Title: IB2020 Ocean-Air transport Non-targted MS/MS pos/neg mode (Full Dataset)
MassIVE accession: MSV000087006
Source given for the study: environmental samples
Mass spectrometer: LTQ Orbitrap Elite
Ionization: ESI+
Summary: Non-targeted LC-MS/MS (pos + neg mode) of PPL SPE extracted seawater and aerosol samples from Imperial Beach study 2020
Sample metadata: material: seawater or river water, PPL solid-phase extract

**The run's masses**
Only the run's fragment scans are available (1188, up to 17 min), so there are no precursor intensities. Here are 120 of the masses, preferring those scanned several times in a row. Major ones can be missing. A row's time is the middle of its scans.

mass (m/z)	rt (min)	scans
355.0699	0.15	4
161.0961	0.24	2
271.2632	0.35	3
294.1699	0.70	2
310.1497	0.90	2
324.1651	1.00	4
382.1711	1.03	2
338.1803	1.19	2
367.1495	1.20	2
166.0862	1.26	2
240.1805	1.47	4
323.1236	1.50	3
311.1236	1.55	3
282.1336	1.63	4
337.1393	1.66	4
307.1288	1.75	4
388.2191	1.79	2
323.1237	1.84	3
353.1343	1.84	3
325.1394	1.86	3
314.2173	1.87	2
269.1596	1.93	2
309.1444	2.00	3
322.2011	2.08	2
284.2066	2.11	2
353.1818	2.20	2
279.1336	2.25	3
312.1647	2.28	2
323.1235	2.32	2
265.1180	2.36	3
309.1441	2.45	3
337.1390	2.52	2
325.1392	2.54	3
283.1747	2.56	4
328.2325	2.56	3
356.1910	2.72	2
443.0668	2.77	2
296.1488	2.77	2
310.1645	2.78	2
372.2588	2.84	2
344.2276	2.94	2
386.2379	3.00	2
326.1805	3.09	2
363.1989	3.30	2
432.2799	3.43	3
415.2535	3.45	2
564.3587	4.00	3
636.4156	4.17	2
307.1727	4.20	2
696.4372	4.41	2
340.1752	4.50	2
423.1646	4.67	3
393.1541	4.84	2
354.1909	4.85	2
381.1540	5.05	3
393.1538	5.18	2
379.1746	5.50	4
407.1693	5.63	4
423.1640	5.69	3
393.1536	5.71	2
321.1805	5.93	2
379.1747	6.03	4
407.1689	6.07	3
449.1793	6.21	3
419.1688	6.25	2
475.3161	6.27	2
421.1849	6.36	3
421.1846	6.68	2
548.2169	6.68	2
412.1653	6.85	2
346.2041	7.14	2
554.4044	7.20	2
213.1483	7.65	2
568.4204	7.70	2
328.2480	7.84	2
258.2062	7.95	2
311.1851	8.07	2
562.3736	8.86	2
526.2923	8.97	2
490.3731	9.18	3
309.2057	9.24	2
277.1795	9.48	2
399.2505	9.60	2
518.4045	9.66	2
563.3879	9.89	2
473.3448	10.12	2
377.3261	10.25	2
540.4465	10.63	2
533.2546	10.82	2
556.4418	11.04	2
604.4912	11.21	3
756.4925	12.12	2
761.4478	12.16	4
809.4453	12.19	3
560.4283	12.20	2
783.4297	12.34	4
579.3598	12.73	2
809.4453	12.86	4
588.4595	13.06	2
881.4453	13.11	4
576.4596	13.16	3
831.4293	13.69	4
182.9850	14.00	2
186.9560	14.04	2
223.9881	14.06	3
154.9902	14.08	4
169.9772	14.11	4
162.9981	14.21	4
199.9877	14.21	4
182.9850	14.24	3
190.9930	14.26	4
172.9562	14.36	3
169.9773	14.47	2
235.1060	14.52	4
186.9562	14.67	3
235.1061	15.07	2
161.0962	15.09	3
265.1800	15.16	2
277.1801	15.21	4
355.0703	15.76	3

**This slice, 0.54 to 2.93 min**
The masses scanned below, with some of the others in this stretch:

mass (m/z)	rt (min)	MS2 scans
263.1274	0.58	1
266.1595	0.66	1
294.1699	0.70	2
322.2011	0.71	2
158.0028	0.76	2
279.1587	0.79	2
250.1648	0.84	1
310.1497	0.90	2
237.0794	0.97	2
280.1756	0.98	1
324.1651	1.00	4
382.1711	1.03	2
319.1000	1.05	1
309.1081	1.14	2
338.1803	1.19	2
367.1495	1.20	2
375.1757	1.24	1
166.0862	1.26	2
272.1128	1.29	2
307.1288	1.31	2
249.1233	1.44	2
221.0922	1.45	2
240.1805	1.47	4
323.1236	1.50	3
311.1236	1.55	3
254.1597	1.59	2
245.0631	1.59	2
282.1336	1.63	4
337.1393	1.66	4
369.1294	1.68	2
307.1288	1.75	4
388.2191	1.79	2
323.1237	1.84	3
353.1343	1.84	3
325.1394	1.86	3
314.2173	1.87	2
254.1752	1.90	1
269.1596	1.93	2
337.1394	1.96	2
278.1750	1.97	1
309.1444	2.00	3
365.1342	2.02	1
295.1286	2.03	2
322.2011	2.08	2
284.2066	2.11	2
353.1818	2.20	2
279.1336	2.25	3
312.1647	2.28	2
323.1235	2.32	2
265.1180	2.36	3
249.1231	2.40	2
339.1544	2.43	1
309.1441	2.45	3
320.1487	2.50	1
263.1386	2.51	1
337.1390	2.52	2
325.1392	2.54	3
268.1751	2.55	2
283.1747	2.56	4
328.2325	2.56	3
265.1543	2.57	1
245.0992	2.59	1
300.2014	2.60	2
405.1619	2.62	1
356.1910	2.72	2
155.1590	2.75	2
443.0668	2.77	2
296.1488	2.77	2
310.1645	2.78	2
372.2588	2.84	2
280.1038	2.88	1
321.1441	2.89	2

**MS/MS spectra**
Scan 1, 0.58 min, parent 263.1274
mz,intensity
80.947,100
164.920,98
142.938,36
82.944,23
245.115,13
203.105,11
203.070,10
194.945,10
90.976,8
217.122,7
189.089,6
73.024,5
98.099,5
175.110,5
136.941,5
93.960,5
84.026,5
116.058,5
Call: Precursor loses H2O to 245.115, C2H4O2 to 203.105.

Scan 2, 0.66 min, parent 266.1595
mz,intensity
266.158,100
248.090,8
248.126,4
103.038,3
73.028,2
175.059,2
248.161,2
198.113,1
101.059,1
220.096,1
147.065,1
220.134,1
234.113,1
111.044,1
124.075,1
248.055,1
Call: Best ion formula, uncertain: C11H24NO6+. This ion alone may not settle the call.

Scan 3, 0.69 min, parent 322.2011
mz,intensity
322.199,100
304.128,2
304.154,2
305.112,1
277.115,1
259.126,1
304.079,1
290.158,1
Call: Best ion formula, uncertain: C18H28NO4+. The call may need more than this one scan.

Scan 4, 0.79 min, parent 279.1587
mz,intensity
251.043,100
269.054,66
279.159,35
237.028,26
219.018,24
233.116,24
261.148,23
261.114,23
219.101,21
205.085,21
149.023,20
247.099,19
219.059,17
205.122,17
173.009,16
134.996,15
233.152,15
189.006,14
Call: Best ion formula, uncertain: C16H23O4+.

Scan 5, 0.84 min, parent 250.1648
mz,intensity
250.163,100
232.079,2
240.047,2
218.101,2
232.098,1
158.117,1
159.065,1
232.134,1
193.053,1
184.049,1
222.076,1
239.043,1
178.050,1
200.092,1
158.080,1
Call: Best ion formula, uncertain: C11H24NO5+. This ion alone may not settle the call.

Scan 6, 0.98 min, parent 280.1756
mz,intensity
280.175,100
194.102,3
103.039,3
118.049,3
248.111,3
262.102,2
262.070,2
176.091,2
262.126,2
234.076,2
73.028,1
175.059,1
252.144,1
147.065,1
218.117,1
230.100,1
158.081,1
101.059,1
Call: Formula candidates: C12H26NO6+, score 0.16. Precursor loses C2H4 to 252.144. By mass alone: 147.065 C6H11O4+, 118.049 C4H8NO3+, 103.039 C4H7O3+, 101.059 C5H9O2+, 73.028 C3H5O2+.

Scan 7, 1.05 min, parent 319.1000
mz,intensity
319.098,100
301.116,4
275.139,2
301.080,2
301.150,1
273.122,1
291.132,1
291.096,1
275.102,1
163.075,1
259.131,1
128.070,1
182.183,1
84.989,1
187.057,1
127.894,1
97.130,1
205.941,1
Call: Precursor loses C5H8O4 to 187.057. By mass alone: 128.070 C6H10NO2+.

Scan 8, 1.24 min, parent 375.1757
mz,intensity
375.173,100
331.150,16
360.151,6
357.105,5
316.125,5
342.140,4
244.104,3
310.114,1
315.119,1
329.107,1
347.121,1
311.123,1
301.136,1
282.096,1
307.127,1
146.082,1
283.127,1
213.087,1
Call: Ion C16H27N2O8+, likely [M+H]+ of C16H26N2O8; structure open. This scan alone may not settle the call. Confidence 0.76.
Peak assignments: 375.173 precursor | 360.151 C15H24N2O8+• | 342.140 C15H22N2O7+• | 331.150 C14H23N2O7+ (C2H4O lost) | 316.125 C13H20N2O7+• | 311.123 C14H19N2O6+ | 307.127 C15H19N2O5+ | 283.127 C13H19N2O5+ (C3H8O3 lost) | 282.096 C13H16NO6+ | 244.104 C10H16N2O5+• | 213.087 C9H13N2O4+ | 146.082 C6H12NO3+

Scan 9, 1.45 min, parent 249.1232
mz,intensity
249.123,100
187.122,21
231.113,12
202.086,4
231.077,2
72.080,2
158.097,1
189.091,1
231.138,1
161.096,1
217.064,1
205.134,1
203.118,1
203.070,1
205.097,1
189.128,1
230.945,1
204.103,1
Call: Ion C13H17N2O3+, likely [M+H]+ of C13H16N2O3; structure open. Confidence 0.71.
Peak assignments: 249.123 precursor | 205.097 C11H13N2O2+ (C2H4O lost) | 203.070 C12H11O3+ (CH6N2 lost) | 202.086 C12H12NO2+ (CH5NO lost) | 187.122 C12H15N2+ (CH2O3 lost) | 161.096 C11H13O+ (C2H4N2O2 lost) | 158.097 C11H12N+ (C2H5NO3 lost) | 72.080 C4H10N+

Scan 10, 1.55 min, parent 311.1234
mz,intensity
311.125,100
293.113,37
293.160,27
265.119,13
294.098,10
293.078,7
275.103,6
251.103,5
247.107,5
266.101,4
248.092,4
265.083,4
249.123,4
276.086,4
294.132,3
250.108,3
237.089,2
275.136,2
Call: Precursor loses CH3NO to 266.101, CH2O2 + H2O to 247.107.

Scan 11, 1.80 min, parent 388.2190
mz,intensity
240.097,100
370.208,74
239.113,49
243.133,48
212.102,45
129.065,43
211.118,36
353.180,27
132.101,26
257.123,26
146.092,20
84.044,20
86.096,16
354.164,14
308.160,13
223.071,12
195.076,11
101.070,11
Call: Ion C16H30N5O6+, likely [M+H]+ of C16H29N5O6; structure open. Confidence 0.98.
Structure candidates for C16H29N5O6 [M+H]+, most likely first: Gln-Gln-Leu, CC(C)CC(NC(=O)C(CCC(N)=O)NC(=O)C(N)CCC(N)=O)C(=O)O (28%) | Gln-Gln-Ile, CCC(C)C(NC(=O)C(CCC(N)=O)NC(=O)C(N)CCC(N)=O)C(=O)O (15%) | not listed (57%)
Peak assignments: 370.208 C16H28N5O5+ (H2O lost) | 353.180 C16H25N4O5+ (H2O + NH3 lost) | 257.123 C10H17N4O4+ | 243.133 C11H19N2O4+ | 240.097 C10H14N3O4+ | 239.113 C10H15N4O3+ | 212.102 C9H14N3O3+ | 211.118 C9H15N4O2+ | 195.076 C9H11N2O3+ | 146.092 C5H12N3O2+ | 132.101 C6H14NO2+ | 129.065 C5H9N2O2+ | 101.070 C4H9N2O+ | 86.096 C5H12N+ | 84.044 C4H6NO+

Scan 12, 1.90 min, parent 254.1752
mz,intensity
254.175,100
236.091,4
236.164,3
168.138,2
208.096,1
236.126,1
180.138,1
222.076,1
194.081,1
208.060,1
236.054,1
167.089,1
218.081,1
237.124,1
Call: Best ion formula, uncertain: C14H24NO3+. The call may need more than this one scan.

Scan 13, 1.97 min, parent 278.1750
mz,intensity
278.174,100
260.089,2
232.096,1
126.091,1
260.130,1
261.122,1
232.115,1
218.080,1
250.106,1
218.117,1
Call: Best ion formula, uncertain: C16H24NO3+. The call may need more than this one scan.

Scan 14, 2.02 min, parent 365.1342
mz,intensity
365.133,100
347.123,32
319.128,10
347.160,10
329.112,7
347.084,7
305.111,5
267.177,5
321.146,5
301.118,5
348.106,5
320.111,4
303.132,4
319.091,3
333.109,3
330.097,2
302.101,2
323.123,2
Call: Ion C17H21N2O7+, likely [M+H]+ of C17H20N2O7; structure open. This scan alone may not settle the call. Confidence 0.78.
Peak assignments: 365.133 precursor | 348.106 C17H18NO7+ (NH3 lost) | 347.123 C17H19N2O6+ (H2O lost) | 330.097 C17H16NO6+ (H2O + NH3 lost) | 329.112 C17H17N2O5+ (2 H2O lost) | 323.123 C15H19N2O6+ (C2H2O lost) | 320.111 C16H18NO6+ (CH3NO lost) | 319.128 C16H19N2O5+ (CH2O2 lost) | 319.091 C15H15N2O6+ (C2H6O lost) | 305.111 C15H17N2O5+ (C2H4O2 lost) | 303.132 C16H19N2O4+ (CH2O3 lost) | 302.101 C16H16NO5+ (CH5NO2 lost) | 301.118 C16H17N2O4+ (CH2O2 + H2O lost)

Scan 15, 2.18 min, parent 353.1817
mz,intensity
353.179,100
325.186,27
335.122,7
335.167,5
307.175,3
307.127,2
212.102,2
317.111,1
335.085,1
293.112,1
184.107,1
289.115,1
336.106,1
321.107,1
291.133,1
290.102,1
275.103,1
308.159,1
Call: Ion formula C16H25N4O5+; adduct and structure open. This scan alone may not settle the call. Confidence 0.98.
Peak assignments: 353.179 precursor | 325.186 C15H25N4O4+ (CO lost) | 307.175 C15H23N4O3+ (CH2O2 lost) | 307.127 C15H19N2O5+ (CH6N2 lost) | 293.112 C14H17N2O5+ (C2H8N2 lost) | 212.102 C9H14N3O3+ | 184.107 C8H14N3O2+

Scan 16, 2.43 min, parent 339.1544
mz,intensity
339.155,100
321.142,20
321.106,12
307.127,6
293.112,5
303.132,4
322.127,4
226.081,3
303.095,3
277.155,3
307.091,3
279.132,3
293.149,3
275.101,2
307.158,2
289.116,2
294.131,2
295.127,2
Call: Ion formula C16H23N2O6+; adduct and structure open. This ion alone may not settle the call. Confidence 0.97.
Peak assignments: 339.155 precursor | 322.127 C16H20NO6+ (NH3 lost) | 321.142 C16H21N2O5+ (H2O lost) | 307.127 C15H19N2O5+ (CH4O lost) | 303.132 C16H19N2O4+ (2 H2O lost) | 295.127 C14H19N2O5+ (C2H4O lost) | 293.149 C15H21N2O4+ (CH2O2 lost) | 293.112 C14H17N2O5+ (C2H6O lost) | 279.132 C14H19N2O4+ (C2H4O2 lost) | 275.101 C14H15N2O4+

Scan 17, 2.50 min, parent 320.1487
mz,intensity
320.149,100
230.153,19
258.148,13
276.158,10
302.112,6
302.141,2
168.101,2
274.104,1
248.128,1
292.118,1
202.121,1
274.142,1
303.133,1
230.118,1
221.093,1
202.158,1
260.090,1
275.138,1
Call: Ion formula C17H22NO5+; adduct and structure open. Confidence 0.98.
Peak assignments: 320.149 precursor | 276.158 C16H22NO3+ (CO2 lost) | 274.142 C16H20NO3+ (CH2O2 lost) | 258.148 C16H20NO2+ (CH2O3 lost) | 248.128 C14H18NO3+ (C3H4O2 lost) | 230.153 C15H20NO+ (C2H2O4 lost) | 168.101 C9H14NO2+

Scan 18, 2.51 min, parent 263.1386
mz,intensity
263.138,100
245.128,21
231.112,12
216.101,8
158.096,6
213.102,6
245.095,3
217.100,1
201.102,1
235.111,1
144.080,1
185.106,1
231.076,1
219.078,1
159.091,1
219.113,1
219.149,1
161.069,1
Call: Ion formula C14H19N2O3+; adduct and structure open. Confidence 1.00.
Peak assignments: 263.138 precursor | 245.128 C14H17N2O2+ (H2O lost) | 231.112 C13H15N2O2+ (CH4O lost) | 216.101 C13H14NO2+ (CH5NO lost) | 213.102 C13H13N2O+ | 201.102 C12H13N2O+ (C2H6O2 lost) | 185.106 C12H13N2+ (C2H6O3 lost) | 158.096 C11H12N+ | 144.080 C10H10N+

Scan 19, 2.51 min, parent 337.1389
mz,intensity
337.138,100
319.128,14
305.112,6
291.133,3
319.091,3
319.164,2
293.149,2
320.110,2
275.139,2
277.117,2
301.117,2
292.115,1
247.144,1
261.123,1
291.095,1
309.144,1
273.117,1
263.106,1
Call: Best ion formula, uncertain: C16H21N2O6+. Confidence 0.85.
Peak assignments: 337.138 precursor | 319.128 C16H19N2O5+ (H2O lost) | 305.112 C15H17N2O5+ (CH4O lost) | 301.117 C16H17N2O4+ (2 H2O lost) | 293.149 C15H21N2O4+ (CO2 lost) | 291.133 C15H19N2O4+ (CH2O2 lost) | 277.117 C14H17N2O4+ (C2H4O2 lost) | 275.139 C15H19N2O3+ (CH2O3 lost) | 261.123 C14H17N2O3+ (C2H4O3 lost) | 247.144 C14H19N2O2+ (C2H2O4 lost)

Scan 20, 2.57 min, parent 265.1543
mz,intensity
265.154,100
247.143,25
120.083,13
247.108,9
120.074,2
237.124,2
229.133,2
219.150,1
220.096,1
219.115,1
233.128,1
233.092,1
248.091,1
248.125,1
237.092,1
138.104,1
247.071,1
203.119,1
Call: Ion formula C14H21N2O3+; adduct and structure open. This scan alone may not settle the call. Confidence 0.97.
Peak assignments: 265.154 precursor | 247.143 C14H19N2O2+ (H2O lost) | 233.128 C13H17N2O2+ (CH4O lost) | 229.133 C14H17N2O+ (2 H2O lost) | 220.096 C12H14NO3+ (C2H7N lost)

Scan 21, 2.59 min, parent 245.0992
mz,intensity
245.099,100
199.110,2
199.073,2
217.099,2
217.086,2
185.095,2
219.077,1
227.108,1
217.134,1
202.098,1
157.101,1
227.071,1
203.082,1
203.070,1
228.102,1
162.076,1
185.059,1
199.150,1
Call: Ion formula C9H18NaO6+; adduct and structure open. This ion alone may not settle the call.

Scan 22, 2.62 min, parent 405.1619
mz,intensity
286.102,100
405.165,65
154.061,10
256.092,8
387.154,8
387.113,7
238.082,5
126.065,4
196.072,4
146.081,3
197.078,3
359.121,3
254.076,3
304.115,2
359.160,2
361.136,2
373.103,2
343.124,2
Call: Formula candidates: C15H25N4O9+, score 0.09. By mass alone: 154.061 C6H8N3O2+.

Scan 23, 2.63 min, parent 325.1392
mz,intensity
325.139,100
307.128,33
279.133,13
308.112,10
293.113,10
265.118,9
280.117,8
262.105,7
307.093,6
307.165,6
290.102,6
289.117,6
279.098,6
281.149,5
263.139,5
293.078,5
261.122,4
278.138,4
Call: Ion C15H21N2O6+, likely [M+H]+ of C15H20N2O6; structure open. Confidence 0.79.
Peak assignments: 325.139 precursor | 308.112 C15H18NO6+ (NH3 lost) | 307.128 C15H19N2O5+ (H2O lost) | 290.102 C15H16NO5+ (H2O + NH3 lost) | 289.117 C15H17N2O4+ (2 H2O lost) | 281.149 C14H21N2O4+ (CO2 lost) | 280.117 C14H18NO5+ (CH3NO lost) | 279.133 C14H19N2O4+ (CH2O2 lost) | 265.118 C13H17N2O4+ (C2H4O2 lost) | 263.139 C14H19N2O3+ (CH2O3 lost) | 262.105 C14H16NO4+ (CH5NO2 lost) | 261.122 C14H17N2O3+ (CH2O2 + H2O lost)

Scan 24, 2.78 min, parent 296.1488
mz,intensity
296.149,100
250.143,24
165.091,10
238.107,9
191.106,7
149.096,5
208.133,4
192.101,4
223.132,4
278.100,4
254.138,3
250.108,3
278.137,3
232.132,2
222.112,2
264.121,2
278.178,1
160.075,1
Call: Ion C15H22NO5+, likely [M+H]+ of C15H21NO5; structure open. Confidence 0.94.
Peak assignments: 296.149 precursor | 278.137 C15H20NO4+ (H2O lost) | 264.121 C14H18NO4+ (CH4O lost) | 254.138 C13H20NO4+ (C2H2O lost) | 250.143 C14H20NO3+ (CH2O2 lost) | 238.107 C12H16NO4+ (C3H6O lost) | 232.132 C14H18NO2+ (CH2O2 + H2O lost) | 223.132 C13H19O3+ (C2H3NO2 lost) | 222.112 C12H16NO3+ (C3H6O2 lost) | 208.133 C12H18NO2+ (C3H4O3 lost) | 192.101 C11H14NO2+ | 191.106 C12H15O2+ | 165.091 C10H13O2+ | 160.075 C10H10NO+ | 149.096 C10H13O+

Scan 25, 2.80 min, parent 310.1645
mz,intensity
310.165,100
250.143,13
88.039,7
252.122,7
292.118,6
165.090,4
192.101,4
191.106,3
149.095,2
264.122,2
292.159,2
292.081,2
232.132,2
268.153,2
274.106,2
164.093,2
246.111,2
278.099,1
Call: Ion formula C16H24NO5+; adduct and structure open. Confidence 1.00.
Peak assignments: 310.165 precursor | 268.153 C14H22NO4+ (C2H2O lost) | 264.122 C14H18NO4+ (C2H6O lost) | 252.122 C13H18NO4+ (C3H6O lost) | 250.143 C14H20NO3+ (C2H4O2 lost) | 246.111 C14H16NO3+ | 232.132 C14H18NO2+ (C2H6O3 lost) | 192.101 C11H14NO2+ | 191.106 C12H15O2+ | 165.090 C10H13O2+ | 149.095 C10H13O+ | 88.039 C3H6NO2+

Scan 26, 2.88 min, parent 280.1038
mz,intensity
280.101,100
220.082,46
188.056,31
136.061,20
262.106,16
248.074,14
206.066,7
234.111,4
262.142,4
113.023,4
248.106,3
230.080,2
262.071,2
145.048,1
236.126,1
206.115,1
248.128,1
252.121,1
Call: Formula candidates: C11H14N5O4+, score 0.47. Precursor loses C2H4O2 to 220.082. By mass alone: 136.061 C5H6N5+, 113.023 C5H5O3+. Possible markers: 136.061 (protonated adenine).

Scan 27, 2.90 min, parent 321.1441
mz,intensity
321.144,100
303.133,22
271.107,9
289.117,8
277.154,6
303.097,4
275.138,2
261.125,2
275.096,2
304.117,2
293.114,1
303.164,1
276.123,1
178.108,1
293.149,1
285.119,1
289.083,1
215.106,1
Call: Ion formula C16H21N2O5+; adduct and structure open. Confidence 1.00.
Peak assignments: 321.144 precursor | 304.117 C16H18NO5+ (NH3 lost) | 303.133 C16H19N2O4+ (H2O lost) | 289.117 C15H17N2O4+ (CH4O lost) | 277.154 C15H21N2O3+ (CO2 lost) | 276.123 C15H18NO4+ (CH3NO lost) | 275.138 C15H19N2O3+ (CH2O2 lost) | 271.107 C15H15N2O3+

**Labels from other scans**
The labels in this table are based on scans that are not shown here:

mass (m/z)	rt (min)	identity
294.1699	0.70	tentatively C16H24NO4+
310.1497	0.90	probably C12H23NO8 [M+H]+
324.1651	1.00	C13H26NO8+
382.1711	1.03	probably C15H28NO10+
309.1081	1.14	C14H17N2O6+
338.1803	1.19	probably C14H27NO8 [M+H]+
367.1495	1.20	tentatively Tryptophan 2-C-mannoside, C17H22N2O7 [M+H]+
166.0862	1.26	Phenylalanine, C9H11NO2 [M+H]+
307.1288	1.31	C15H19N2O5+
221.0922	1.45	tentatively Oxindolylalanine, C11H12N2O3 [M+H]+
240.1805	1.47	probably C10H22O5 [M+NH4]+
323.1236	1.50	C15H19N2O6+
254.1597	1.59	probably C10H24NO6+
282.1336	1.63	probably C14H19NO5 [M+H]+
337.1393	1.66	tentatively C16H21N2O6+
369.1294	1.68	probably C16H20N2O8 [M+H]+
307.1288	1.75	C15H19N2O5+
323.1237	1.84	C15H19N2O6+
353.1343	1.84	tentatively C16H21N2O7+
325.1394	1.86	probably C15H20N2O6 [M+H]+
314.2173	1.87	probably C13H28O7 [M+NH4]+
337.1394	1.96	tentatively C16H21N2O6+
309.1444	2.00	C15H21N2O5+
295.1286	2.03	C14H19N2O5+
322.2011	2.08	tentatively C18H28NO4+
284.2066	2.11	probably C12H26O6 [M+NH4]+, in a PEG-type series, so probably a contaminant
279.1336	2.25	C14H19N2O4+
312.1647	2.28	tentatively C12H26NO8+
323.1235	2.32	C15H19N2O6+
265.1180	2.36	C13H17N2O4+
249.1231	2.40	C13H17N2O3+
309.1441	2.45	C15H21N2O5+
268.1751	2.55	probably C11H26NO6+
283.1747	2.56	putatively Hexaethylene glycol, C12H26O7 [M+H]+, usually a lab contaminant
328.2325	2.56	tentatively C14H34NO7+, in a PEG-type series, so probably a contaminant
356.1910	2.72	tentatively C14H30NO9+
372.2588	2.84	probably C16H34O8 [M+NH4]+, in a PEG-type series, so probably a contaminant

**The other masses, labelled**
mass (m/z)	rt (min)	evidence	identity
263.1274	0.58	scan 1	unassigned
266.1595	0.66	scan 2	tentatively C11H24NO6+
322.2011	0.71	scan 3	tentatively C18H28NO4+
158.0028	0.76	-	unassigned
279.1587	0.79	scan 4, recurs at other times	tentatively C16H23O4+ (perhaps background, or a peak's tail)
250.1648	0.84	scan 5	tentatively C11H24NO5+
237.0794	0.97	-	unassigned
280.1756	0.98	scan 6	unassigned
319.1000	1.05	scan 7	unassigned
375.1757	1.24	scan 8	probably C16H26N2O8 [M+H]+
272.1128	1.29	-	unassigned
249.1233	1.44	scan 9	probably C13H16N2O3 [M+H]+
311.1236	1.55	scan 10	unassigned
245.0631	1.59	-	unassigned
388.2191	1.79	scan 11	probably C16H29N5O6 [M+H]+
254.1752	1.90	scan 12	tentatively C14H24NO3+
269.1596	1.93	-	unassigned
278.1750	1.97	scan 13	tentatively C16H24NO3+
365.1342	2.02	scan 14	probably C17H20N2O7 [M+H]+
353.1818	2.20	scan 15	probably C16H25N4O5+
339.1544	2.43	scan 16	probably C16H23N2O6+
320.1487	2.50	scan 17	C17H22NO5+
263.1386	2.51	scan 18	C14H19N2O3+
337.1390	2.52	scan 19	tentatively C16H21N2O6+
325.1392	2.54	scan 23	probably C15H20N2O6 [M+H]+
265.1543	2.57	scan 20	probably C14H21N2O3+
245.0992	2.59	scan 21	probably C9H18NaO6+
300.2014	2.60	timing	probably [M+NH4]+ of the molecule that gives 283.1747 (putatively Hexaethylene glycol), usually a lab contaminant
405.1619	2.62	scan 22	unassigned
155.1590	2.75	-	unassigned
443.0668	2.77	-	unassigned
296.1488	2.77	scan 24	probably C15H21NO5 [M+H]+
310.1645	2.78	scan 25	C16H24NO5+
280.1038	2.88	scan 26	unassigned
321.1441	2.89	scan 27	C16H21N2O5+

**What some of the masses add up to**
- At 2.56 min, 2 masses probably come from one molecule, putatively Hexaethylene glycol (C12H26O7), usually a lab contaminant: 283.1747 [M+H]+ and 300.2014 [M+NH4]+.